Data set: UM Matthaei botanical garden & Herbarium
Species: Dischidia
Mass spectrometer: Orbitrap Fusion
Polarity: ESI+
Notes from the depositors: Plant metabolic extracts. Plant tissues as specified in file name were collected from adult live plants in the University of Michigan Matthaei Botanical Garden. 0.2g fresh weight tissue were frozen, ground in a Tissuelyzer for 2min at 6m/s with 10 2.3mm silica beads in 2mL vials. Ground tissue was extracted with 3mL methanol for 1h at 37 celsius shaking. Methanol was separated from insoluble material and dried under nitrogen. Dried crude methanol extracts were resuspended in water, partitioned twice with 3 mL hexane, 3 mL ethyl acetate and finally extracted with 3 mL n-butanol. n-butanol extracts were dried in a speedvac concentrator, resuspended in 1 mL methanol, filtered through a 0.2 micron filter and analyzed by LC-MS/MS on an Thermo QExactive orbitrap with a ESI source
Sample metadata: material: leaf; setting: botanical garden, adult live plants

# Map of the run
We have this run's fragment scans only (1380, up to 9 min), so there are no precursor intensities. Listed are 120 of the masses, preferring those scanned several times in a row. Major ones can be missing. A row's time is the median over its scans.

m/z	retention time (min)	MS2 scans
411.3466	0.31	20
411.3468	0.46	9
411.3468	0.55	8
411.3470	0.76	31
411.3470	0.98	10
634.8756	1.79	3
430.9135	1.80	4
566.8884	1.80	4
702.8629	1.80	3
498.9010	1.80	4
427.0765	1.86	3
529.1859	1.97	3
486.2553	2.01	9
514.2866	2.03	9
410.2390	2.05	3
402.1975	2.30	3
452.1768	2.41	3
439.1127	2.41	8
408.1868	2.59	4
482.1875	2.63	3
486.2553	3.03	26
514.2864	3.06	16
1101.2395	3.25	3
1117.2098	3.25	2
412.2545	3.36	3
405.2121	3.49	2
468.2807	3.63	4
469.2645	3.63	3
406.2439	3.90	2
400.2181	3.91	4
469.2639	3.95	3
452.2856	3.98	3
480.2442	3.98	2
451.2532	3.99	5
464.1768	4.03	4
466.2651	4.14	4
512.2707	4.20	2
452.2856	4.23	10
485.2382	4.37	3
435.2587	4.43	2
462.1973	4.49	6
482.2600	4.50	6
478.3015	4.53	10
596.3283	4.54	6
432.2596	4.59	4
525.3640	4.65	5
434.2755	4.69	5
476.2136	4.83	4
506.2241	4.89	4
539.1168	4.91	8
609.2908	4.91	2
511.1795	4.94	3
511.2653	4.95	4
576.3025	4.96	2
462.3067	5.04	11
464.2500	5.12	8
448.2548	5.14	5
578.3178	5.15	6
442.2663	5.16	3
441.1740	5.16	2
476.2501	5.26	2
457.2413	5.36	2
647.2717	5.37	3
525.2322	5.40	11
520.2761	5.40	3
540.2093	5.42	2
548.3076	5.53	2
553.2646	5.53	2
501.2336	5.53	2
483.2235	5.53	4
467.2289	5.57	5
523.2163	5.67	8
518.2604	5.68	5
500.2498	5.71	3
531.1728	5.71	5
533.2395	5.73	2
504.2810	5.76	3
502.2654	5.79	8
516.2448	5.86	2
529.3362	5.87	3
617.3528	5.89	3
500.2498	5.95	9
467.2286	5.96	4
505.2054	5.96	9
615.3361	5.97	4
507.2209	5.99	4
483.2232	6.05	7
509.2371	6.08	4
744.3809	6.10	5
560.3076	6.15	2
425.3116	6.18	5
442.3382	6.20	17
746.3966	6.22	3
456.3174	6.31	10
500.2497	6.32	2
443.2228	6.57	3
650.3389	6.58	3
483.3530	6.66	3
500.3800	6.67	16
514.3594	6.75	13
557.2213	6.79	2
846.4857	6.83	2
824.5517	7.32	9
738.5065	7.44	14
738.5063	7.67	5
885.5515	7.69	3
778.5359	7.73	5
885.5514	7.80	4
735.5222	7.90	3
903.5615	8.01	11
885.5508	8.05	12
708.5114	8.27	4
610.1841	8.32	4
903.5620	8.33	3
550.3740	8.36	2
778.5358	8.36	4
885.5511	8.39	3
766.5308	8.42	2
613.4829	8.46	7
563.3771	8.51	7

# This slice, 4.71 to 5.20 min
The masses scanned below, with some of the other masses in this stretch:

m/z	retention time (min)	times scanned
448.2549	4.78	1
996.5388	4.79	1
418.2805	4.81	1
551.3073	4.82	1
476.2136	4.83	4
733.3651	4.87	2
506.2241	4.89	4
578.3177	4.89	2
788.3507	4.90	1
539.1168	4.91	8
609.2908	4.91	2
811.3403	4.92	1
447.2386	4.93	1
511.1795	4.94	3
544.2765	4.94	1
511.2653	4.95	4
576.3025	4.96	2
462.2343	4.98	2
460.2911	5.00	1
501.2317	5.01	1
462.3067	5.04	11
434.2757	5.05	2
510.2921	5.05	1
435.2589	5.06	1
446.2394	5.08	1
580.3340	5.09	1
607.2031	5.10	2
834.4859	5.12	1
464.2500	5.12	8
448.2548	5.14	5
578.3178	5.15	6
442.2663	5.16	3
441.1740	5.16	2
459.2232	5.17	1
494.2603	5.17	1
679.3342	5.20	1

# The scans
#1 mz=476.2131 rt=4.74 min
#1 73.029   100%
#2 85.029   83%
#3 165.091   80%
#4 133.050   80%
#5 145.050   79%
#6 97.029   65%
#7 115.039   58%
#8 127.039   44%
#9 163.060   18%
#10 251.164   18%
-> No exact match. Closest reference: Glucopyranoside, 2-phenylethyl 2-O-beta-D-xylopyranosyl-, OCC1OC(OCCc2ccccc2)C(OC2OCC(O)C(O)C2O)C(O)C1O ([M+NH4]+ 434.2021), shifted by +42.0106 (+C2H2O). 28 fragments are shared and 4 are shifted. That gives C21H30O11 ([M+NH4]+). Treat the relationship as a lead only.

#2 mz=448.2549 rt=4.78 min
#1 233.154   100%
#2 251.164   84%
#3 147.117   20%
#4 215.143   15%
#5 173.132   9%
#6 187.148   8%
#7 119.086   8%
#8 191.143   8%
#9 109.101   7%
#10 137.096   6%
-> Level 3: related to the [M+NH4]+ ion of Atractyloside A, CC(C)(OC1OC(CO)C(O)C(O)C1O)C1CCC(O)(CO)C2CC(=O)C(C)(O)C2C1, with -H2O (-18.0106 Da). (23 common, 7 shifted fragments) Ion formula C21H38NO9+. Treat the relationship as a lead only.

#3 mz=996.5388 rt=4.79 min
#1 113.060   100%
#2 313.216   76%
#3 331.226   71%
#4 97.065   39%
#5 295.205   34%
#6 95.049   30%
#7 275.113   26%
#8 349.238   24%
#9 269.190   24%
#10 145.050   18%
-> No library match. Formula: undetermined. Fragments with one fitting formula: 113.060 C6H9O2+, 97.065 C6H9O+, 95.049 C6H7O+.

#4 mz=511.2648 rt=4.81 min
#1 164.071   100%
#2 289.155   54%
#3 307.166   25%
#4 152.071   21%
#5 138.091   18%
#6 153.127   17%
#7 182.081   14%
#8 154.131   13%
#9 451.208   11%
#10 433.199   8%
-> Tentative composition C25H39N2O9+. Confidence 0.51.

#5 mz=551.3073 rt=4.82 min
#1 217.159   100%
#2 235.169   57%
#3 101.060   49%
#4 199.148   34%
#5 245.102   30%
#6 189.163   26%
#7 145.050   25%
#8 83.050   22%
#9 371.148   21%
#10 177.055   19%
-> Tentative composition C26H47O12+. Another ion of the same compound would help confirm this. Confidence 0.55.

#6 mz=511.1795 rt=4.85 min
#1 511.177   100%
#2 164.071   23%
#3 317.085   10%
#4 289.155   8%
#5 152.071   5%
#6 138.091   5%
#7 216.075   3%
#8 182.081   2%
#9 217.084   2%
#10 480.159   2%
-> The ion is C22H32NaO12+. This scan alone may not settle the call.

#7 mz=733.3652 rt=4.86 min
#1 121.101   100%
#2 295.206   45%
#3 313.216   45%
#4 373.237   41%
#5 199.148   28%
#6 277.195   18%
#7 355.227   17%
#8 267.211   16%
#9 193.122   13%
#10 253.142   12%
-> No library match. Tentative formulas, best first: C35H57O16+ 0.80. The first would be C35H56O16 as [M+H]+. Fragments with one fitting formula: 121.101 C9H13+.

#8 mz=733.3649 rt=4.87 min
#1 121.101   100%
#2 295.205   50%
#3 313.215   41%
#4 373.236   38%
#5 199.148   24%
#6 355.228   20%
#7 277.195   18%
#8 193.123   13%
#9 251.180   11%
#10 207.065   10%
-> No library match. Formula: undetermined. Fragments with one fitting formula: 121.101 C9H13+.

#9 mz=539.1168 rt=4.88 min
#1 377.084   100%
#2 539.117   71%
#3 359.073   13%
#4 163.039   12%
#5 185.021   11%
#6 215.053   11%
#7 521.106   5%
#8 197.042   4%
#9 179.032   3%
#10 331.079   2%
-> Level 2: Isochlorogenic acid A | C25H24O12 | [M+Na]+ | O=C(C=Cc1ccc(O)c(O)c1)OC1CC(O)(C(=O)O)CC(OC(=O)C=Cc2ccc(O)c(O)c2)C1O

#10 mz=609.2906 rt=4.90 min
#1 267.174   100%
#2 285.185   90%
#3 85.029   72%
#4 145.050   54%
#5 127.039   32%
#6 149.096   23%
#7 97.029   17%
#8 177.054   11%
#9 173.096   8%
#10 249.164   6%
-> Likely formula C31H44O12 ([M+H]+, ion C31H45O12+). Confidence 0.76.

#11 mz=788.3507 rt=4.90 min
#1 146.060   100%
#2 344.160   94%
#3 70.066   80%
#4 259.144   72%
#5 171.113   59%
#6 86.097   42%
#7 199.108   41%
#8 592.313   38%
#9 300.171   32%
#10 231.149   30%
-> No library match. Formula: undetermined. Fragments with one fitting formula: 86.097 C5H12N+, 70.066 C4H8N+.

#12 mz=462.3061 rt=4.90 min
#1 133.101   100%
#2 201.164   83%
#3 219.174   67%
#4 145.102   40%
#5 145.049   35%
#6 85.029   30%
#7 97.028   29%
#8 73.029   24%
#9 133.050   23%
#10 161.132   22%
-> Likely formula C23H40O8 ([M+NH4]+, ion C23H44NO8+). Confidence 0.78.

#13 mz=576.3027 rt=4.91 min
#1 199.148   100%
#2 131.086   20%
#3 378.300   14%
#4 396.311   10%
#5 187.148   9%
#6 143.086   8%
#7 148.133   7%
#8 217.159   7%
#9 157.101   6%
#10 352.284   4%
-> Likely formula C27H42O12 ([M+NH4]+, ion C27H46NO12+). Confidence 0.99.

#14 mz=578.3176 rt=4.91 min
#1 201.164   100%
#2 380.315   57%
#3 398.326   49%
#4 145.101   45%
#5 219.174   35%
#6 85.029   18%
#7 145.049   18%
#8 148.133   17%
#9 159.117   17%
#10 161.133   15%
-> The ion is C27H48NO12+. Confidence 1.00.

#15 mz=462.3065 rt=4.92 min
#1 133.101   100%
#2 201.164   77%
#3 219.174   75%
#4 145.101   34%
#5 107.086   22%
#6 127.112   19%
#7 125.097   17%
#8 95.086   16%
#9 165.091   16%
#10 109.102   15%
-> Likely formula C23H40O8 ([M+NH4]+, ion C23H44NO8+). Confidence 0.90.

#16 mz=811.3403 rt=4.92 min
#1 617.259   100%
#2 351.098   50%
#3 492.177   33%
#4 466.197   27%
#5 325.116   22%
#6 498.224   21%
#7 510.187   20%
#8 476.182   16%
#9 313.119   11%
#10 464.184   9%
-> Tentative composition C35H56NO20+. The selected precursor is its M+1 isotope peak.

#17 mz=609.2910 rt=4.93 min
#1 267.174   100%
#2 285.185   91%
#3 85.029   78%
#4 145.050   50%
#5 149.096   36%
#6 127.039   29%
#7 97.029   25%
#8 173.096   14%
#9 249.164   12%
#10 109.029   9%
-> Likely formula C31H44O12 ([M+H]+, ion C31H45O12+). Confidence 0.76.

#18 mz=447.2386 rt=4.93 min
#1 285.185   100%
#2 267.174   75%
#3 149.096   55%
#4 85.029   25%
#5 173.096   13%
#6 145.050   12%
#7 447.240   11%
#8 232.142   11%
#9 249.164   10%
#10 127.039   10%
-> Likely formula C25H34O7 ([M+H]+, ion C25H35O7+). Confidence 0.75.

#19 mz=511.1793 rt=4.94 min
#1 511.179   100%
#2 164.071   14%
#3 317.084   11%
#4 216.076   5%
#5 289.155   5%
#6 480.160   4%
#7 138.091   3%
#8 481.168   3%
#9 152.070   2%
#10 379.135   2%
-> Likely formula C22H32O12 ([M+Na]+, ion C22H32NaO12+). This scan alone may not settle the call. Confidence 0.84.

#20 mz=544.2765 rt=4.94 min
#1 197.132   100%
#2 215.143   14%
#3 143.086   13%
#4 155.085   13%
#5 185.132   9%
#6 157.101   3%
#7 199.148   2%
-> Likely formula C26H38O11 ([M+NH4]+, ion C26H42NO11+). Confidence 0.97.

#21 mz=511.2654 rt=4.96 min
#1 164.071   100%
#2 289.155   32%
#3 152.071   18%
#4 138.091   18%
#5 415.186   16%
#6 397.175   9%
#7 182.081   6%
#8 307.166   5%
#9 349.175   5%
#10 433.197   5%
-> Tentative composition C25H39N2O9+. Confidence 0.51.

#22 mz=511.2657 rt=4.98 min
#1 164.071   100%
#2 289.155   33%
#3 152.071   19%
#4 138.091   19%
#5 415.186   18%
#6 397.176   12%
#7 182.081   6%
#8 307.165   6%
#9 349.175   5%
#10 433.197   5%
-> Tentative composition C25H39N2O9+. Confidence 0.51.

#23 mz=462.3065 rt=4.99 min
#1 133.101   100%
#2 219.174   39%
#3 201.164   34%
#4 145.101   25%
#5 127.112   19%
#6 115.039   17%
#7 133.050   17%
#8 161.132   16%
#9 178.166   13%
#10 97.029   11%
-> Likely formula C23H40O8 ([M+NH4]+, ion C23H44NO8+). Confidence 0.89.

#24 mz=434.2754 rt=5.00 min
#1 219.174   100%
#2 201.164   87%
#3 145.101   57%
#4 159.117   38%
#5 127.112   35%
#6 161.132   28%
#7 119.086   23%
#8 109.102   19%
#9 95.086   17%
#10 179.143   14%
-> Likely formula C21H36O8 ([M+NH4]+, ion C21H40NO8+). Confidence 0.96.

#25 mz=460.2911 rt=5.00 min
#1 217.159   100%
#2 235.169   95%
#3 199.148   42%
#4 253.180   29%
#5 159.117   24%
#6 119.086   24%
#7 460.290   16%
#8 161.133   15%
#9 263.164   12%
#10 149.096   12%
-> Likely formula C23H38O8 ([M+NH4]+, ion C23H42NO8+). Confidence 0.84.

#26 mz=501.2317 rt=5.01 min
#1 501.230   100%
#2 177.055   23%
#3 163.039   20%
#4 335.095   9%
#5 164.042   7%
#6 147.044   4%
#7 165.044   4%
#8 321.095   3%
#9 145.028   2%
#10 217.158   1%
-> Tentative composition C22H38NaO11+. This scan alone may not settle the call. Confidence 0.76.

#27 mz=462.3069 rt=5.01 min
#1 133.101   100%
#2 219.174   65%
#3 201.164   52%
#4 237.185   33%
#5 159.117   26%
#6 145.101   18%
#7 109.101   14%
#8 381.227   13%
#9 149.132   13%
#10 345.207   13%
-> Likely formula C23H40O8 ([M+NH4]+, ion C23H44NO8+). Confidence 0.89.

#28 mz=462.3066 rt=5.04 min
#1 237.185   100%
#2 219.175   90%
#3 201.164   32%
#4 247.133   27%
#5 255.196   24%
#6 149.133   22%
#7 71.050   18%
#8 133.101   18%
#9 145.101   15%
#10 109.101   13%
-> Likely formula C23H40O8 ([M+NH4]+, ion C23H44NO8+). This scan alone may not settle the call. Confidence 0.76.

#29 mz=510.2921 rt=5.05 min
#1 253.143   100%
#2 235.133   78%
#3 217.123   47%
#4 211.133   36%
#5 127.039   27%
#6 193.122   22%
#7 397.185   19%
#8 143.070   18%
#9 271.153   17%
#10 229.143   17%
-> Tentative composition C23H44NO11+. This scan alone may not settle the call. Confidence 0.67.

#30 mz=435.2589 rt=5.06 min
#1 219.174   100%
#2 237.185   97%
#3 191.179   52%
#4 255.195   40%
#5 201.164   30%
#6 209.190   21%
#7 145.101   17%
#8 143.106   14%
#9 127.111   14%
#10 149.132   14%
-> Likely formula C21H38O9 ([M+H]+, ion C21H39O9+). Confidence 0.92.

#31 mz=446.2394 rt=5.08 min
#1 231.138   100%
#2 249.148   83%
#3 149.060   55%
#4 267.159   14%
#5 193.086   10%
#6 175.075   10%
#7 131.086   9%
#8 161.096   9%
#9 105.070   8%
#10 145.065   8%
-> Likely formula C21H32O9 ([M+NH4]+, ion C21H36NO9+). Confidence 0.99.

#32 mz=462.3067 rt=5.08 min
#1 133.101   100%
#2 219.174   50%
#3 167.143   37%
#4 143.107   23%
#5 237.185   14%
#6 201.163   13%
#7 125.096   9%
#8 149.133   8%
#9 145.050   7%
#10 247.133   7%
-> Tentative composition C23H44NO8+. Confidence 0.51.

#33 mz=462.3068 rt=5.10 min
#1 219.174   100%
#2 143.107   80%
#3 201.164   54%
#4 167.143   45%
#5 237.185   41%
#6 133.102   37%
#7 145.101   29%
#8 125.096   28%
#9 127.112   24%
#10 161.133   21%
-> Likely formula C23H40O8 ([M+NH4]+, ion C23H44NO8+). Confidence 0.79.

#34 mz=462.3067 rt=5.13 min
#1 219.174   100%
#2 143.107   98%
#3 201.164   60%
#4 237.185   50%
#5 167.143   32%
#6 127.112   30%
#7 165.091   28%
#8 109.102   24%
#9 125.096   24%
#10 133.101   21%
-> Likely formula C23H40O8 ([M+NH4]+, ion C23H44NO8+). Confidence 0.78.

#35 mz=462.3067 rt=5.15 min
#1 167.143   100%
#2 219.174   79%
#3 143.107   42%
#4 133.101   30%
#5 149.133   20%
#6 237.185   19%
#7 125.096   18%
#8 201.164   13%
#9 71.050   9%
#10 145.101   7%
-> Likely formula C23H40O8 ([M+NH4]+, ion C23H44NO8+). Confidence 0.81.

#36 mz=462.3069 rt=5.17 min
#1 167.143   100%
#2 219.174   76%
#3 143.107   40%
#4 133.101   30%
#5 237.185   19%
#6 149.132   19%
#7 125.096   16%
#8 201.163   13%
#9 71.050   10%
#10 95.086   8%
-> Likely formula C23H40O8 ([M+NH4]+, ion C23H44NO8+). Confidence 0.81.

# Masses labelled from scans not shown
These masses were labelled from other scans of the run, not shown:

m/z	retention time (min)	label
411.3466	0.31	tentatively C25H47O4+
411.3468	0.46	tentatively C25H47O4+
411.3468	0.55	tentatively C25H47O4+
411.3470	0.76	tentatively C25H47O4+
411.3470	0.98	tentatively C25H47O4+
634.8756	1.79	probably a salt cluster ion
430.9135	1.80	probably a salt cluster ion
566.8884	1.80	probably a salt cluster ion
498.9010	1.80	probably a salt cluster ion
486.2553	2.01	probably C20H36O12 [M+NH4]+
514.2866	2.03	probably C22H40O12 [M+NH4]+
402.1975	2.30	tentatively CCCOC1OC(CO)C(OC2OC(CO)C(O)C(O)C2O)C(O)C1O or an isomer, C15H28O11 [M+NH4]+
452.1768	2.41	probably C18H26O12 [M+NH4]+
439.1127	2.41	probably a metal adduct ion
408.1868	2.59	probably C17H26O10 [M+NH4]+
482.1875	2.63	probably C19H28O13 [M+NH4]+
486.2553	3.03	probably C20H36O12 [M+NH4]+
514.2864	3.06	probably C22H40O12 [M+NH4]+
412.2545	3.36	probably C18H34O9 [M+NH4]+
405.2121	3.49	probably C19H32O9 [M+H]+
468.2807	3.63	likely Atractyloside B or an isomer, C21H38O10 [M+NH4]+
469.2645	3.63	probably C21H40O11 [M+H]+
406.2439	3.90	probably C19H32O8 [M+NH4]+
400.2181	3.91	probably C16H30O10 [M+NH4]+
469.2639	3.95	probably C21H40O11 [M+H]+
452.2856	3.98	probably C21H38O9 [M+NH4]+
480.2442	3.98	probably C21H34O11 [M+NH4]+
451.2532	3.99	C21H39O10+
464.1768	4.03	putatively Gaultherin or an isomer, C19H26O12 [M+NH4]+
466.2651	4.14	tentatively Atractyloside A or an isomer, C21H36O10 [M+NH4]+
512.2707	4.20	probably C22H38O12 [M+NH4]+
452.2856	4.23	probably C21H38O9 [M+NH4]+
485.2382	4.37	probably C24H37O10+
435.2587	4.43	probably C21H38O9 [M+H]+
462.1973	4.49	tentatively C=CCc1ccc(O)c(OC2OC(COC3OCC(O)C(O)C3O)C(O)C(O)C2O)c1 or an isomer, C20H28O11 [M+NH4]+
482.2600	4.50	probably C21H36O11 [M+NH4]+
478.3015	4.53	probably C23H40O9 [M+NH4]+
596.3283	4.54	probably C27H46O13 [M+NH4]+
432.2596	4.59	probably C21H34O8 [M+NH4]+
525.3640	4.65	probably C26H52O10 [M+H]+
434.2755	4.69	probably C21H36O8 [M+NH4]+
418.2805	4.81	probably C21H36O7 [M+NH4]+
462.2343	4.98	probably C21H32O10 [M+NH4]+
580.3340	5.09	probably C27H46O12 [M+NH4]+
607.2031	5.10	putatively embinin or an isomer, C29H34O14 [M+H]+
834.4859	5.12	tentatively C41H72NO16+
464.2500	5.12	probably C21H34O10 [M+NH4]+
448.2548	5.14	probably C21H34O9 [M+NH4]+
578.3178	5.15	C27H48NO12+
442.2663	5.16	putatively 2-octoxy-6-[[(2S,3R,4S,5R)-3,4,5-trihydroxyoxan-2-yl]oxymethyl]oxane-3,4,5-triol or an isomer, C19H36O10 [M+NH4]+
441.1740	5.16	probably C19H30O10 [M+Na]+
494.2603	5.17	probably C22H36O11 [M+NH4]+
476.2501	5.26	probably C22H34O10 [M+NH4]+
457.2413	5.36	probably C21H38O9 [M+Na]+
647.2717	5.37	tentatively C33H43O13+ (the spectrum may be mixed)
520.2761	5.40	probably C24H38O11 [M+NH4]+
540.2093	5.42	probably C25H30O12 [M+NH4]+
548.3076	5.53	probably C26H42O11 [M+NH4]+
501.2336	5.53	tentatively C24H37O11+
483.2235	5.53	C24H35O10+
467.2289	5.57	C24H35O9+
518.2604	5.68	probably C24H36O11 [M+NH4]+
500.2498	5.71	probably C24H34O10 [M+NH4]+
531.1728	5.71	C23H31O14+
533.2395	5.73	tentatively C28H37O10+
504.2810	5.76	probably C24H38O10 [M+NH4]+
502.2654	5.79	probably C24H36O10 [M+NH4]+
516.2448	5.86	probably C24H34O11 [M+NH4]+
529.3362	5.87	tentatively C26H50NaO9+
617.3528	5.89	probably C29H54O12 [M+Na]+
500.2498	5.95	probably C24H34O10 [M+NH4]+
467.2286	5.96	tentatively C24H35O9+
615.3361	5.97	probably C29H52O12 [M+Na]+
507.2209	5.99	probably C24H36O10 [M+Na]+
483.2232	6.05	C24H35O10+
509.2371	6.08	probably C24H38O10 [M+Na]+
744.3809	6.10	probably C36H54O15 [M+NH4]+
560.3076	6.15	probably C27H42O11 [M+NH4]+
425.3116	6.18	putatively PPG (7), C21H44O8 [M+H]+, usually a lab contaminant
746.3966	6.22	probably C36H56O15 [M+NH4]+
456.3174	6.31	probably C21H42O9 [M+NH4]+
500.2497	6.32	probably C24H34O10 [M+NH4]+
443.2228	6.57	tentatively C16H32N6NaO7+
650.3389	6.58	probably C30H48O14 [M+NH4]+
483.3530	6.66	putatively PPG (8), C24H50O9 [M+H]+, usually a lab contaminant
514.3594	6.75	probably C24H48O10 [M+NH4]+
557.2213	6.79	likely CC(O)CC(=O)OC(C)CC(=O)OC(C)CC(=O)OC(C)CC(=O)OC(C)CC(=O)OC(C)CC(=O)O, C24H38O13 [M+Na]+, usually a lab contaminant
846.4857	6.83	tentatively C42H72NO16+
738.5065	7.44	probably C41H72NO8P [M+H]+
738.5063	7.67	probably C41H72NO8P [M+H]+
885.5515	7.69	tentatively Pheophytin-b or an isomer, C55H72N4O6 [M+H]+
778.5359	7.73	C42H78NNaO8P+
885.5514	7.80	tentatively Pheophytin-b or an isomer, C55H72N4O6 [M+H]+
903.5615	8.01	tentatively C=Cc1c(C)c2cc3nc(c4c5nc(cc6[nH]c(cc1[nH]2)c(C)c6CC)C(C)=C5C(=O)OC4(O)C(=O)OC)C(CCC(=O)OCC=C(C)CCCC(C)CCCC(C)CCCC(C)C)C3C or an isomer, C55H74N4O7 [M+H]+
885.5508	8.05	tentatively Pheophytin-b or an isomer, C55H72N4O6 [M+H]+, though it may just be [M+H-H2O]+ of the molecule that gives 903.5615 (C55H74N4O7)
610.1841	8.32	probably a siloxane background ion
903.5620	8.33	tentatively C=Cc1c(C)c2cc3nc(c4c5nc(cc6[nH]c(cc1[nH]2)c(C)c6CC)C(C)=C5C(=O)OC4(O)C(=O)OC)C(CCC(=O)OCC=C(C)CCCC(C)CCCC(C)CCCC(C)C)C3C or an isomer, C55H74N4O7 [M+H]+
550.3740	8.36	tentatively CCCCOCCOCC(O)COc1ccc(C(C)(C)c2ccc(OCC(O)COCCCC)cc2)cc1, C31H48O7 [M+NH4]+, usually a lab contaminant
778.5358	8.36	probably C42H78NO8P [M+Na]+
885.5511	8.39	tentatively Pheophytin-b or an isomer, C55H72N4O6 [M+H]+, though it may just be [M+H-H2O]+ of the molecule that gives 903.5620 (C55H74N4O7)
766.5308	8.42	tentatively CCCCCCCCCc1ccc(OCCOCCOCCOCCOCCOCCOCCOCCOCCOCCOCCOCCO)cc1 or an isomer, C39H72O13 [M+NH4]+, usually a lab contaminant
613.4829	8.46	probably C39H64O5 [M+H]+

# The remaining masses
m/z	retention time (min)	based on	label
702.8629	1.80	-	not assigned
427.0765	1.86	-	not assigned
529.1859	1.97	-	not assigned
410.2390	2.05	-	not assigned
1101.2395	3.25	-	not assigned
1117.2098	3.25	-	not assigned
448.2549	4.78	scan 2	C21H38NO9+
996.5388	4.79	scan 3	not assigned
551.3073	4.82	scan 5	tentatively C26H47O12+
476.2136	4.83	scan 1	probably C21H30O11 [M+NH4]+
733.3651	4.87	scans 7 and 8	not assigned
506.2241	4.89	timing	probably [M+NH4]+ of the molecule that gives 511.1795 (C22H32O12)
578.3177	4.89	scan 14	C27H48NO12+
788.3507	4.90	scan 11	not assigned
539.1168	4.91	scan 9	putatively Isochlorogenic acid A, C25H24O12 [M+Na]+
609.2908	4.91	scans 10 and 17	probably C31H44O12 [M+H]+
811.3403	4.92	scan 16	perhaps an isotope peak of C35H56NO20+
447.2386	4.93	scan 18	probably C25H34O7 [M+H]+
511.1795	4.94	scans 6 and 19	probably C22H32O12 [M+Na]+
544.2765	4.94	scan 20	probably C26H38O11 [M+NH4]+
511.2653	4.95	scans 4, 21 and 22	tentatively C25H39N2O9+
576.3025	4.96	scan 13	probably C27H42O12 [M+NH4]+
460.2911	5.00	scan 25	probably C23H38O8 [M+NH4]+
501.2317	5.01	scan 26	tentatively C22H38NaO11+
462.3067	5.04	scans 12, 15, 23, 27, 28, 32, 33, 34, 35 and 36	probably C23H40O8 [M+NH4]+
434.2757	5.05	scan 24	probably C21H36O8 [M+NH4]+
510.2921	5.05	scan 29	tentatively C23H44NO11+
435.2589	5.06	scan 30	probably C21H38O9 [M+H]+
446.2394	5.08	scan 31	probably C21H32O9 [M+NH4]+
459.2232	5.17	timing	probably [M+H-H2O]+ of the molecule that gives 494.2603 (C22H36O11)
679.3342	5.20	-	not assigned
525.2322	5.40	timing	probably [M+Na]+ of the molecule that gives 520.2761 (C24H38O11)
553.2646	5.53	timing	probably [M+Na]+ of the molecule that gives 548.3076 (C26H42O11)
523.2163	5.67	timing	probably [M+Na]+ of the molecule that gives 518.2604 (C24H36O11)
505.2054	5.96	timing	probably [M+Na]+ of the molecule that gives 500.2498 (C24H34O10)
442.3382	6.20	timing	probably [M+NH4]+ of the molecule that gives 425.3116 (putatively PPG (7)), usually a lab contaminant
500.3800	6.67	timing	probably [M+NH4]+ of the molecule that gives 483.3530 (putatively PPG (8)), usually a lab contaminant
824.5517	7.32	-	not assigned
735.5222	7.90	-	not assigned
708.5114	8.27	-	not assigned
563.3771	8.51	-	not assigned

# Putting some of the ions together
- At 4.94 min, 2 masses probably come from one molecule, C22H32O12: 511.1795 [M+Na]+ and 506.2241 [M+NH4]+.
- At 5.17 min, 2 masses probably come from one molecule, C22H36O11: 494.2603 [M+NH4]+ and 459.2232 [M+H-H2O]+.
- At 5.40 min, 2 masses probably come from one molecule, C24H38O11: 520.2761 [M+NH4]+ and 525.2322 [M+Na]+.
- At 5.53 min, 2 masses probably come from one molecule, C26H42O11: 548.3076 [M+NH4]+ and 553.2646 [M+Na]+.
- At 5.68 min, 2 masses probably come from one molecule, C24H36O11: 518.2604 [M+NH4]+ and 523.2163 [M+Na]+.
- At 5.95 min, 2 masses probably come from one molecule, C24H34O10: 500.2498 [M+NH4]+ and 505.2054 [M+Na]+.
- At 6.18 min, 2 masses probably come from one molecule, putatively PPG (7) (C21H44O8), usually a lab contaminant: 425.3116 [M+H]+ and 442.3382 [M+NH4]+.
- At 6.66 min, 2 masses probably come from one molecule, putatively PPG (8) (C24H50O9), usually a lab contaminant: 483.3530 [M+H]+ and 500.3800 [M+NH4]+.